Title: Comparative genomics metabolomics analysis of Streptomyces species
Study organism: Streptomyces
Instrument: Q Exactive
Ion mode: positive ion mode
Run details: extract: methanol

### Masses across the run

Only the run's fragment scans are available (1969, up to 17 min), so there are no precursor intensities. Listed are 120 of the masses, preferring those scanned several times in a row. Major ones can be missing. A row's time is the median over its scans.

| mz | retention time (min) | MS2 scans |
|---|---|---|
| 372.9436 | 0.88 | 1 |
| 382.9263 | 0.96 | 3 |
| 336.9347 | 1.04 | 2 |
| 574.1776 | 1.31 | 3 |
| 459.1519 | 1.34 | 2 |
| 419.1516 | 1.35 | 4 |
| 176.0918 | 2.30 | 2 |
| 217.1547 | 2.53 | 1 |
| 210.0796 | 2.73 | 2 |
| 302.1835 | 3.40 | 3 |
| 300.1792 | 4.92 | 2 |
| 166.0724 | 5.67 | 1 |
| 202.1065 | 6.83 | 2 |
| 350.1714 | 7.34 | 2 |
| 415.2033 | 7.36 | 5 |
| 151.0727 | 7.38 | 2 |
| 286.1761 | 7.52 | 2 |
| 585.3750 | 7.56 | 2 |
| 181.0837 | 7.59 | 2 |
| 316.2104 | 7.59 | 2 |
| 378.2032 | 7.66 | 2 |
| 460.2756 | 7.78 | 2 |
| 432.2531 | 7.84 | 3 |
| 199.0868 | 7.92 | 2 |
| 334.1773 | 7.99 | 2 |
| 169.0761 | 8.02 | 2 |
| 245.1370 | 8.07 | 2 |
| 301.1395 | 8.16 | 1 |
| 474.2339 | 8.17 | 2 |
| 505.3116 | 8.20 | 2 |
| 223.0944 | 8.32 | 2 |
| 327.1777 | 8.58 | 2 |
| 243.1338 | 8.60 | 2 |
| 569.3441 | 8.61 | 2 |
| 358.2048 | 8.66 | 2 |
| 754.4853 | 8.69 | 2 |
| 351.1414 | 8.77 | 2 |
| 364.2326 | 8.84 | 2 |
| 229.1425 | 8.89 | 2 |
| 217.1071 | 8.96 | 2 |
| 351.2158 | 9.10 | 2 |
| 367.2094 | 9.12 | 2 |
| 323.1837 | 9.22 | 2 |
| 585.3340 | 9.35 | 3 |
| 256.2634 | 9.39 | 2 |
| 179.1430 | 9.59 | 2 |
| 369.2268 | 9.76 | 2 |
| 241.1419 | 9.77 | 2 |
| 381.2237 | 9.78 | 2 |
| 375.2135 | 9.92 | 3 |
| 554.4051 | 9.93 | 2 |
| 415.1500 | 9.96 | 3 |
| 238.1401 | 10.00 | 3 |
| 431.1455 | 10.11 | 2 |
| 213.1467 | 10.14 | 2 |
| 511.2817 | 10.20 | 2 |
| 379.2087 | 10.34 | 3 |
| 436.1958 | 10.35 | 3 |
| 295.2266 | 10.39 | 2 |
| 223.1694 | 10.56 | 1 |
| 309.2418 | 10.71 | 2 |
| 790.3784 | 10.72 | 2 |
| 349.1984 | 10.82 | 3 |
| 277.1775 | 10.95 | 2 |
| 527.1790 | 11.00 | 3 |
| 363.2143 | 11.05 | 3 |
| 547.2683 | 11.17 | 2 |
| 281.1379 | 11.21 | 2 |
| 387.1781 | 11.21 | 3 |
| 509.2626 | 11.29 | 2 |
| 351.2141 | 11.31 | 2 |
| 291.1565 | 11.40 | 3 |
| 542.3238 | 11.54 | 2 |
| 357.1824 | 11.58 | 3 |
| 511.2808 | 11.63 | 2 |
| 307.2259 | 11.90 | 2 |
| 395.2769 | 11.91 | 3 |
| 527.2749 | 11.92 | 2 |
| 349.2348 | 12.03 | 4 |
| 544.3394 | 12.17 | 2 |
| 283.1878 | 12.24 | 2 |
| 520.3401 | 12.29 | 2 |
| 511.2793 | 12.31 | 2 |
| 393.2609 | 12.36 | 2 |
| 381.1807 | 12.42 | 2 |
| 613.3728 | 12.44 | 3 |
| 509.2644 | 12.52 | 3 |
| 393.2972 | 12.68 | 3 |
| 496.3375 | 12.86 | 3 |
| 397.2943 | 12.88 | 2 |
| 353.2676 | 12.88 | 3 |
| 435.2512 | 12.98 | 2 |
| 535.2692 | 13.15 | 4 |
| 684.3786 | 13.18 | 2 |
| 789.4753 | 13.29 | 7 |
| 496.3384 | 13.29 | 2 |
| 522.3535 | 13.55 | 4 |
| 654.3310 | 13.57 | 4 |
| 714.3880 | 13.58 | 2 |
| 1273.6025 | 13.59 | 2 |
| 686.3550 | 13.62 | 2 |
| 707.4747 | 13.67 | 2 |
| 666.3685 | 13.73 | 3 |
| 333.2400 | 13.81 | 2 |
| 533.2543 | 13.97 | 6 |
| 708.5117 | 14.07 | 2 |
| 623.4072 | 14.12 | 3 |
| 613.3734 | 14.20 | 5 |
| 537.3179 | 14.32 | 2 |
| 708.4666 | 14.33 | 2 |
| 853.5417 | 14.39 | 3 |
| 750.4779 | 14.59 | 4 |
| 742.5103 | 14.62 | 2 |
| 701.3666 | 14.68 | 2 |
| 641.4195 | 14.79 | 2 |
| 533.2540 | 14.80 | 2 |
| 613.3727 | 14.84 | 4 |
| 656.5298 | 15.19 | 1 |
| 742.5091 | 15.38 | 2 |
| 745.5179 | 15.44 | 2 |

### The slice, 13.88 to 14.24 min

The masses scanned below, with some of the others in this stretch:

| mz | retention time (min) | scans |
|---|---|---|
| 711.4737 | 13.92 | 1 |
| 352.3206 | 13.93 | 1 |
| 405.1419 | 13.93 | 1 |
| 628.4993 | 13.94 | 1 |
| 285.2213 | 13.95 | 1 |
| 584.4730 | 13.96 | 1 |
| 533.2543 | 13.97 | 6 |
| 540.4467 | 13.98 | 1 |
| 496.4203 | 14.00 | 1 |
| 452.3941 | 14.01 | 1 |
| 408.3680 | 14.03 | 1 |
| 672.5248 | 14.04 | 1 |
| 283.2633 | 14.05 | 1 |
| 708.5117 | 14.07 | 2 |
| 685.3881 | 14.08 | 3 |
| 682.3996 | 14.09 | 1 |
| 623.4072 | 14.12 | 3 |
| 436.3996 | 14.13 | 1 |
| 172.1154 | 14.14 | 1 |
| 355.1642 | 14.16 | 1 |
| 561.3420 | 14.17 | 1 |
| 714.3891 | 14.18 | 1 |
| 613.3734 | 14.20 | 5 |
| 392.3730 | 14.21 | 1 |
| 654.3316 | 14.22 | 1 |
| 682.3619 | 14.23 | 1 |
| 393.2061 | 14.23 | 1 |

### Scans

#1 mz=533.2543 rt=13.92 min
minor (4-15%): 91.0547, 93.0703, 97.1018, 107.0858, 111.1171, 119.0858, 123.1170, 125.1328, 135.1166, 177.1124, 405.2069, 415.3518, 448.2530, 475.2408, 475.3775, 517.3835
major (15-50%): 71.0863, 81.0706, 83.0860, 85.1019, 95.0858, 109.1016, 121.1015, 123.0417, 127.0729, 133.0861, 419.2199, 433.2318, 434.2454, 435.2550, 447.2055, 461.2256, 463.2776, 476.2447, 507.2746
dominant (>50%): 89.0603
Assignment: By mass alone: 135.1166 C10H15+, 133.0861 C6H13O3+, 125.1328 C9H17+, 123.1170 C9H15+, 121.1015 C9H13+, 119.0858 C9H11+, 111.1171 C8H15+, 109.1016 C8H13+, 107.0858 C8H11+, 97.1018 C7H13+, 95.0858 C7H11+, 93.0703 C7H9+, 91.0547 C7H7+, 89.0603 C4H9O2+, 83.0860 C6H11+, 81.0706 C6H9+. No formula scored well. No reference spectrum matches.

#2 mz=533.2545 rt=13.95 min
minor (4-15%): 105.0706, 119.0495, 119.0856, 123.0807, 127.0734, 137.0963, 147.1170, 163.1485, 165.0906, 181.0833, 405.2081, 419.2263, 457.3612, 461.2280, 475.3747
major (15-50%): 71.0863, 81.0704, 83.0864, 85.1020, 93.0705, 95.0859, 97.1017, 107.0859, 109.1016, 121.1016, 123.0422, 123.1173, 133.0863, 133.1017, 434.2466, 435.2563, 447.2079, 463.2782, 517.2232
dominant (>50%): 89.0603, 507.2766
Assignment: By mass alone: 163.1485 C12H19+, 147.1170 C11H15+, 137.0963 C9H13O+, 133.1017 C10H13+, 133.0863 C6H13O3+, 123.1173 C9H15+, 123.0807 C8H11O+, 121.1016 C9H13+, 119.0856 C9H11+, 109.1016 C8H13+, 107.0859 C8H11+, 105.0706 C8H9+, 97.1017 C7H13+, 95.0859 C7H11+, 93.0705 C7H9+, 89.0603 C4H9O2+, 81.0704 C6H9+. No formula scored well. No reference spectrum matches.

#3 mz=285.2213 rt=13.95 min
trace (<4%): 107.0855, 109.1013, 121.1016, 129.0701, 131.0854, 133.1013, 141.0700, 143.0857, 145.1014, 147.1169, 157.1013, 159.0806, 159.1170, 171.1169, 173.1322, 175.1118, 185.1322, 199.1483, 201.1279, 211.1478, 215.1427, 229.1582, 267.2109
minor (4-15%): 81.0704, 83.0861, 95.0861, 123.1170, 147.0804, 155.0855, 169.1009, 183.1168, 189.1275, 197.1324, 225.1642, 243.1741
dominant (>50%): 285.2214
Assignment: Ion C20H29O+, likely [M+H]+ of C20H28O; structure open. Likely class: Prenol lipids.
Candidates for C20H28O [M+H]+, with the chance of each: 49% 7-Dehydroabietanone, CC(C)c1ccc2c(c1)C(=O)CC1C(C)(C)CCCC21C; 51% none of these
Peaks: 81.0704 = C6H9+; 83.0861 = C6H11+; 95.0861 = C7H11+; 107.0855 = C8H11+; 109.1013 = C8H13+; 121.1016 = C9H13+; 123.1170 = C9H15+; 129.0701 = C10H9+; 131.0854 = C10H11+; 133.1013 = C10H13+; 141.0700 = C11H9+; 143.0857 = C11H11+; 145.1014 = C11H13+; 147.0804 = C10H11O+; 147.1169 = C11H15+; 155.0855 = C12H11+; 157.1013 = C12H13+; 159.0806 = C11H11O+; 159.1170 = C12H15+; 169.1009 = C13H13+; 171.1169 = C13H15+; 173.1322 = C13H17+; 175.1118 = C12H15O+; 183.1168 = C14H15+; 185.1322 = C14H17+; 189.1275 = C13H17O+ (C7H12 lost); 197.1324 = C15H17+ (C5H12O lost); 199.1483 = C15H19+ (C5H10O lost); 201.1279 = C14H17O+ (C6H12 lost); 211.1478 = C16H19+ (C4H10O lost); 215.1427 = C15H19O+ (C5H10 lost); 225.1642 = C17H21+ (C3H8O lost); 229.1582 = C16H21O+ (C4H8 lost); 243.1741 = C17H23O+ (C3H6 lost); 267.2109 = C20H27+ (H2O lost); 285.2214 = C20H29O+ (precursor)

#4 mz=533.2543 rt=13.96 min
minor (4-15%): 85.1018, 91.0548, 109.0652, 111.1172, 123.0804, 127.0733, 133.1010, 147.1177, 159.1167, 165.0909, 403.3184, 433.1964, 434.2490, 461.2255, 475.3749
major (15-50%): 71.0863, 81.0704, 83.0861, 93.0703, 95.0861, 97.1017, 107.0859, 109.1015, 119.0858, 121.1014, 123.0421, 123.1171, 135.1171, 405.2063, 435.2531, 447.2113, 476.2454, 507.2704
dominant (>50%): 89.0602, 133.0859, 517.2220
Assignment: By mass alone: 159.1167 C12H15+, 135.1171 C10H15+, 133.1010 C10H13+, 133.0859 C6H13O3+, 123.1171 C9H15+, 123.0804 C8H11O+, 121.1014 C9H13+, 119.0858 C9H11+, 111.1172 C8H15+, 109.1015 C8H13+, 109.0652 C7H9O+, 107.0859 C8H11+, 97.1017 C7H13+, 95.0861 C7H11+, 93.0703 C7H9+, 91.0548 C7H7+, 89.0602 C4H9O2+, 85.1018 C6H13+, 83.0861 C6H11+, 81.0704 C6H9+. Ranked ion formulas (unconfirmed): C32H37O7+, score 0.28. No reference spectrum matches.

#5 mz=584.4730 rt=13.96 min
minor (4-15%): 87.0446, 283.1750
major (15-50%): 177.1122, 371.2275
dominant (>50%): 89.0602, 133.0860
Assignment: [M+NH4]+ of C30H62O9; a weak lead is CCCCCCCCCCCCCCOCCOCCOCCOCCOCCOCCOCCOCCO or something close to it. Likely class: Organooxygen compounds.
Peaks: 87.0446 = C4H7O2+; 89.0602 = C4H9O2+; 133.0860 = C6H13O3+; 177.1122 = C8H17O4+; 283.1750 = C12H27O7+; 371.2275 = C16H35O9+

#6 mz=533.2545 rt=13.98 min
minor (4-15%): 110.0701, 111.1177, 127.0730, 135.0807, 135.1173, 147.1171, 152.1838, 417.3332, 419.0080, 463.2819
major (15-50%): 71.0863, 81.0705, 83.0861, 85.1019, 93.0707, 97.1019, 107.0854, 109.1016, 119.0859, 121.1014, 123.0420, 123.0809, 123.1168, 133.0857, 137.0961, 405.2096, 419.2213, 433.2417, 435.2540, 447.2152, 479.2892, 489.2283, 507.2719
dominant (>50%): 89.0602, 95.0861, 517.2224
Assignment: By mass alone: 147.1171 C11H15+, 137.0961 C9H13O+, 135.1173 C10H15+, 135.0807 C9H11O+, 133.0857 C6H13O3+, 123.1168 C9H15+, 123.0809 C8H11O+, 121.1014 C9H13+, 119.0859 C9H11+, 109.1016 C8H13+, 107.0854 C8H11+, 95.0861 C7H11+, 89.0602 C4H9O2+, 85.1019 C6H13+, 83.0861 C6H11+, 81.0705 C6H9+. No formula scored well. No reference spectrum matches.

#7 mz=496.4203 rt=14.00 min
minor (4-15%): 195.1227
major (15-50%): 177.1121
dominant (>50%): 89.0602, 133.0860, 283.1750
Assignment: Ion C26H58NO7+, likely [M+NH4]+ of C26H54O7; structure open. Likely class: Organooxygen compounds.
Peaks: 195.1227 = C8H19O5+; 283.1750 = C12H27O7+

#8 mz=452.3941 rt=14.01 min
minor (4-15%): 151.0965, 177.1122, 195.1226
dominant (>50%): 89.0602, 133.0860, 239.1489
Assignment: Likely CCCCCCCCCCCCCCOCCOCCOCCOCCOCCO or a close isomer (C24H50O6, [M+NH4]+). Likely class: Organooxygen compounds.
Peaks: 151.0965 = C6H15O4+; 195.1226 = C8H19O5+; 239.1489 = C10H23O6+

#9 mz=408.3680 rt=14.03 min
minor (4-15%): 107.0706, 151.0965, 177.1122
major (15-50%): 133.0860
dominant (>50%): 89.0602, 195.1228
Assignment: [M+NH4]+ of C22H46O5; a weak lead is 2-[2-[2-(2-tetradecoxyethoxy)ethoxy]ethoxy]ethanol, CCCCCCCCCCCCCCOCCOCCOCCOCCO or something close to it. Likely class: Organooxygen compounds.
Peaks: 107.0706 = C4H11O3+; 151.0965 = C6H15O4+; 195.1228 = C8H19O5+

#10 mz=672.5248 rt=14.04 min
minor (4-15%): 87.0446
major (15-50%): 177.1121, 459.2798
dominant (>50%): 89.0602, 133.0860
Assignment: Ion C34H74NO11+, likely [M+NH4]+ of C34H70O11; structure open. Likely class: Organooxygen compounds.
Candidates for C34H70O11 [M+NH4]+, with the chance of each: 28% CCCCCCCCCCCCCCOCCOCCOCCOCCOCCOCCOCCOCCOCCOCCO; 5% CCCCCCCCCCCCC(C)OCCOCCOCCOCCOCCOCCOCCOCCOCCOCCO (in silico); 67% none of these
Peaks: 87.0446 = C4H7O2+; 89.0602 = C4H9O2+; 133.0860 = C6H13O3+; 177.1121 = C8H17O4+; 459.2798 = C20H43O11+

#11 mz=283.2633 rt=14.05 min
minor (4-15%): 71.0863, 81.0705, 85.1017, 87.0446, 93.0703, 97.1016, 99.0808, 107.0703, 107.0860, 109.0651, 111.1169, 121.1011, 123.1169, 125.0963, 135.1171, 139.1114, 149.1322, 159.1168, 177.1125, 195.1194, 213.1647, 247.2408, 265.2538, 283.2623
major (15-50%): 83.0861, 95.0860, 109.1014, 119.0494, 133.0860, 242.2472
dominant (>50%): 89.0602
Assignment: The ion is C18H35O2+.
Peaks: 71.0863 = C5H11+; 81.0705 = C6H9+; 83.0861 = C6H11+; 85.1017 = C6H13+; 87.0446 = C4H7O2+; 93.0703 = C7H9+; 95.0860 = C7H11+; 97.1016 = C7H13+; 99.0808 = C6H11O+; 107.0860 = C8H11+; 109.0651 = C7H9O+; 109.1014 = C8H13+; 111.1169 = C8H15+; 121.1011 = C9H13+; 123.1169 = C9H15+; 125.0963 = C8H13O+; 135.1171 = C10H15+; 139.1114 = C9H15O+; 149.1322 = C11H17+; 265.2538 = C18H33O+ (H2O lost); 283.2623 = C18H35O2+ (precursor)

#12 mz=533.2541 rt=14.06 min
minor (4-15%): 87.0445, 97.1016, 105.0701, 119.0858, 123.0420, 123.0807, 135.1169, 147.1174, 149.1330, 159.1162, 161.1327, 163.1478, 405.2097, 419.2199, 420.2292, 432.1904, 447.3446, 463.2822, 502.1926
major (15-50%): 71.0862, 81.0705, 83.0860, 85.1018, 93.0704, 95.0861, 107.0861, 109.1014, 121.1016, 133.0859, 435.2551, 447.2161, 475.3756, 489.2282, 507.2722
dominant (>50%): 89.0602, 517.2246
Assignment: By mass alone: 161.1327 C12H17+, 149.1330 C11H17+, 147.1174 C11H15+, 135.1169 C10H15+, 133.0859 C6H13O3+, 123.0807 C8H11O+, 121.1016 C9H13+, 119.0858 C9H11+, 109.1014 C8H13+, 107.0861 C8H11+, 105.0701 C8H9+, 97.1016 C7H13+, 95.0861 C7H11+, 93.0704 C7H9+, 89.0602 C4H9O2+, 87.0445 C4H7O2+, 85.1018 C6H13+, 83.0860 C6H11+, 81.0705 C6H9+. Ranked ion formulas (unconfirmed): C32H37O7+, score 0.39. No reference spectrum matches.

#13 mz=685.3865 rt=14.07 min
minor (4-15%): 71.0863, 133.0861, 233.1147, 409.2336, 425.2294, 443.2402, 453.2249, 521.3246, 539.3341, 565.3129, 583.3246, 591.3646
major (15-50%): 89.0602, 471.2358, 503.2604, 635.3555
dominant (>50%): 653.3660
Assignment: By mass alone: 133.0861 C6H13O3+, 89.0602 C4H9O2+. No formula scored well. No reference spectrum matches.

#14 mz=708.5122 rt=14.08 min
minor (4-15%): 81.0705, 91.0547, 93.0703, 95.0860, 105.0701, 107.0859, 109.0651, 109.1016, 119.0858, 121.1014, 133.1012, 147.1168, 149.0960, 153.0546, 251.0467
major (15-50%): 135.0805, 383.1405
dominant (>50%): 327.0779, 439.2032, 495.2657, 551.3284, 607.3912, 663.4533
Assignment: By mass alone: 153.0546 C8H9O3+, 147.1168 C11H15+, 135.0805 C9H11O+, 133.1012 C10H13+, 121.1014 C9H13+, 119.0858 C9H11+, 109.0651 C7H9O+, 107.0859 C8H11+, 95.0860 C7H11+, 81.0705 C6H9+. No formula scored well. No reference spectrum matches.

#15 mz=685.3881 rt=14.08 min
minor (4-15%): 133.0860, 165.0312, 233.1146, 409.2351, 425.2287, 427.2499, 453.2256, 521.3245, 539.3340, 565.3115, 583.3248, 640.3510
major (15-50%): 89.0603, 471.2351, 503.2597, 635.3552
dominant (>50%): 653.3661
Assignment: By mass alone: 133.0860 C6H13O3+, 89.0603 C4H9O2+. No formula scored well. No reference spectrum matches.

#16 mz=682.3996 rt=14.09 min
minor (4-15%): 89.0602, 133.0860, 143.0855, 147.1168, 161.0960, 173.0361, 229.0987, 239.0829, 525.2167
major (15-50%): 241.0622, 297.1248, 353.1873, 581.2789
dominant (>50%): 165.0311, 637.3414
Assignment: Ranked ion formulas (unconfirmed): C36H62NO7P2+, score 0.50. If right, neutral C36H61NO7P2, [M+H]+. Assuming C36H62NO7P2+: fragments: 637.3414 C34H55O7P2+, 581.2789 C30H47O7P2+, 525.2167 C26H39O7P2+, 353.1873 C19H30O4P+, 297.1248 C15H22O4P+, 241.0622 C11H14O4P+, 239.0829 C12H16O3P+, 229.0987 C11H18O3P+, 173.0361 C7H10O3P+, 165.0311 C5H10O4P+, 161.0960 C11H13O+, 147.1168 C11H15+, 143.0855 C11H11+. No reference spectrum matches.

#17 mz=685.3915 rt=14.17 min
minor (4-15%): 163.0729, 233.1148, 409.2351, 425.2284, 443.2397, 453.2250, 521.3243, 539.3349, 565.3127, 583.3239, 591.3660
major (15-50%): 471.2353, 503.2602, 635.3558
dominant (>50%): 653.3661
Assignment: Ion C37H58NaO10+, likely [M+Na]+ of C37H58O10; structure open. This scan alone may not settle the call.
Peaks: 163.0729 = C8H12NaO2+; 233.1148 = C12H18NaO3+; 409.2351 = C24H34NaO4+; 453.2250 = C25H34NaO6+; 471.2353 = C25H36NaO7+; 521.3243 = C31H46NaO5+; 539.3349 = C31H48NaO6+; 583.3239 = C32H48NaO8+; 591.3660 = C35H52NaO6+ (C2H6O4 lost); 653.3661 = C36H54NaO9+ (CH4O lost)

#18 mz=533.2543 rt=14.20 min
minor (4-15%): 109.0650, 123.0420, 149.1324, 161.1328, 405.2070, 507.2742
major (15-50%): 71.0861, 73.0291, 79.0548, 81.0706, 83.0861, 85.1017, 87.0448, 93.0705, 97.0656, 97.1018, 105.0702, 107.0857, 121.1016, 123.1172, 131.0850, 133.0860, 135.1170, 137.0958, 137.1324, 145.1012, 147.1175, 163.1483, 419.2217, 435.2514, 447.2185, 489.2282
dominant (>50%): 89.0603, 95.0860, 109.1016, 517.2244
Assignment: By mass alone: 163.1483 C12H19+, 161.1328 C12H17+, 149.1324 C11H17+, 147.1175 C11H15+, 145.1012 C11H13+, 137.1324 C10H17+, 135.1170 C10H15+, 133.0860 C6H13O3+, 123.1172 C9H15+, 121.1016 C9H13+, 109.1016 C8H13+, 109.0650 C7H9O+, 107.0857 C8H11+, 105.0702 C8H9+, 97.1018 C7H13+, 95.0860 C7H11+, 93.0705 C7H9+, 89.0603 C4H9O2+, 85.1017 C6H13+, 83.0861 C6H11+, 81.0706 C6H9+, 79.0548 C6H7+, 73.0291 C3H5O2+, 71.0861 C5H11+. Ranked ion formulas (unconfirmed): C32H37O7+, score 0.49; C27H42NaO7S+, score 0.19. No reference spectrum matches.

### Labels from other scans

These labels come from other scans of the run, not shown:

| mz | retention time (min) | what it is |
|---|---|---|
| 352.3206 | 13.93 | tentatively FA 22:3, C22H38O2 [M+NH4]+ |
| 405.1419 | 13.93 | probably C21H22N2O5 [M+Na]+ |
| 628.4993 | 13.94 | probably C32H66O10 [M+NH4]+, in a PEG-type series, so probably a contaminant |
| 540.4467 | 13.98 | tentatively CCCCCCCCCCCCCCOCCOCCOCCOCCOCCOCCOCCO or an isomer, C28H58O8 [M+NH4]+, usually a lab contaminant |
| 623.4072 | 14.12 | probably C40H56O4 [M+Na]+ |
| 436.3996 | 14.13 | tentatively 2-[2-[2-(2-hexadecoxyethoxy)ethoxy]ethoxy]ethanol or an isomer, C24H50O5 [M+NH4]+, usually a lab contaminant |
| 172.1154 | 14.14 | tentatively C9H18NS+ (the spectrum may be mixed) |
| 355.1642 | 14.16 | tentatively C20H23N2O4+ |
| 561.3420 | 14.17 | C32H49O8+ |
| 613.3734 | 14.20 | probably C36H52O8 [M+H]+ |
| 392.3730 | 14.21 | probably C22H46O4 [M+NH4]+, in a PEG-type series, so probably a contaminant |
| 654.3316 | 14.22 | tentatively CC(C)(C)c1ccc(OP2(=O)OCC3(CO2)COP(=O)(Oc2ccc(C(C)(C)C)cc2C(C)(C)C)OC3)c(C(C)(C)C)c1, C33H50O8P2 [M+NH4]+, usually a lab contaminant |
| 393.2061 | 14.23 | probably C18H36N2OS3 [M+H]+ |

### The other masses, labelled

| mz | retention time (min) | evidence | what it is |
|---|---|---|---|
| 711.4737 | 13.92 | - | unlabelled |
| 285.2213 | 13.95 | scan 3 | probably C20H28O [M+H]+ |
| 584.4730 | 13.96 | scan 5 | tentatively CCCCCCCCCCCCCCOCCOCCOCCOCCOCCOCCOCCOCCO or an isomer, C30H62O9 [M+NH4]+, usually a lab contaminant |
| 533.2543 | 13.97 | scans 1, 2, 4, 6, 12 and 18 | unlabelled |
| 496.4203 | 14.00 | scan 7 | probably C26H54O7 [M+NH4]+, in a PEG-type series, so probably a contaminant |
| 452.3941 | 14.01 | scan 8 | likely CCCCCCCCCCCCCCOCCOCCOCCOCCOCCO or an isomer, C24H50O6 [M+NH4]+, usually a lab contaminant |
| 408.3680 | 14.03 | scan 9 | tentatively 2-[2-[2-(2-tetradecoxyethoxy)ethoxy]ethoxy]ethanol or an isomer, C22H46O5 [M+NH4]+, usually a lab contaminant |
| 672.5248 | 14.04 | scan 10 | probably C34H70O11 [M+NH4]+, in a PEG-type series, so probably a contaminant |
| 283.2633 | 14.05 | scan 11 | C18H35O2+ |
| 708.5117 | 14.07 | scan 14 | unlabelled |
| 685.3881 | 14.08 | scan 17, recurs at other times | probably C37H58O10 [M+Na]+ (perhaps background, or a peak's tail) |
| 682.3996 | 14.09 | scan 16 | unlabelled |
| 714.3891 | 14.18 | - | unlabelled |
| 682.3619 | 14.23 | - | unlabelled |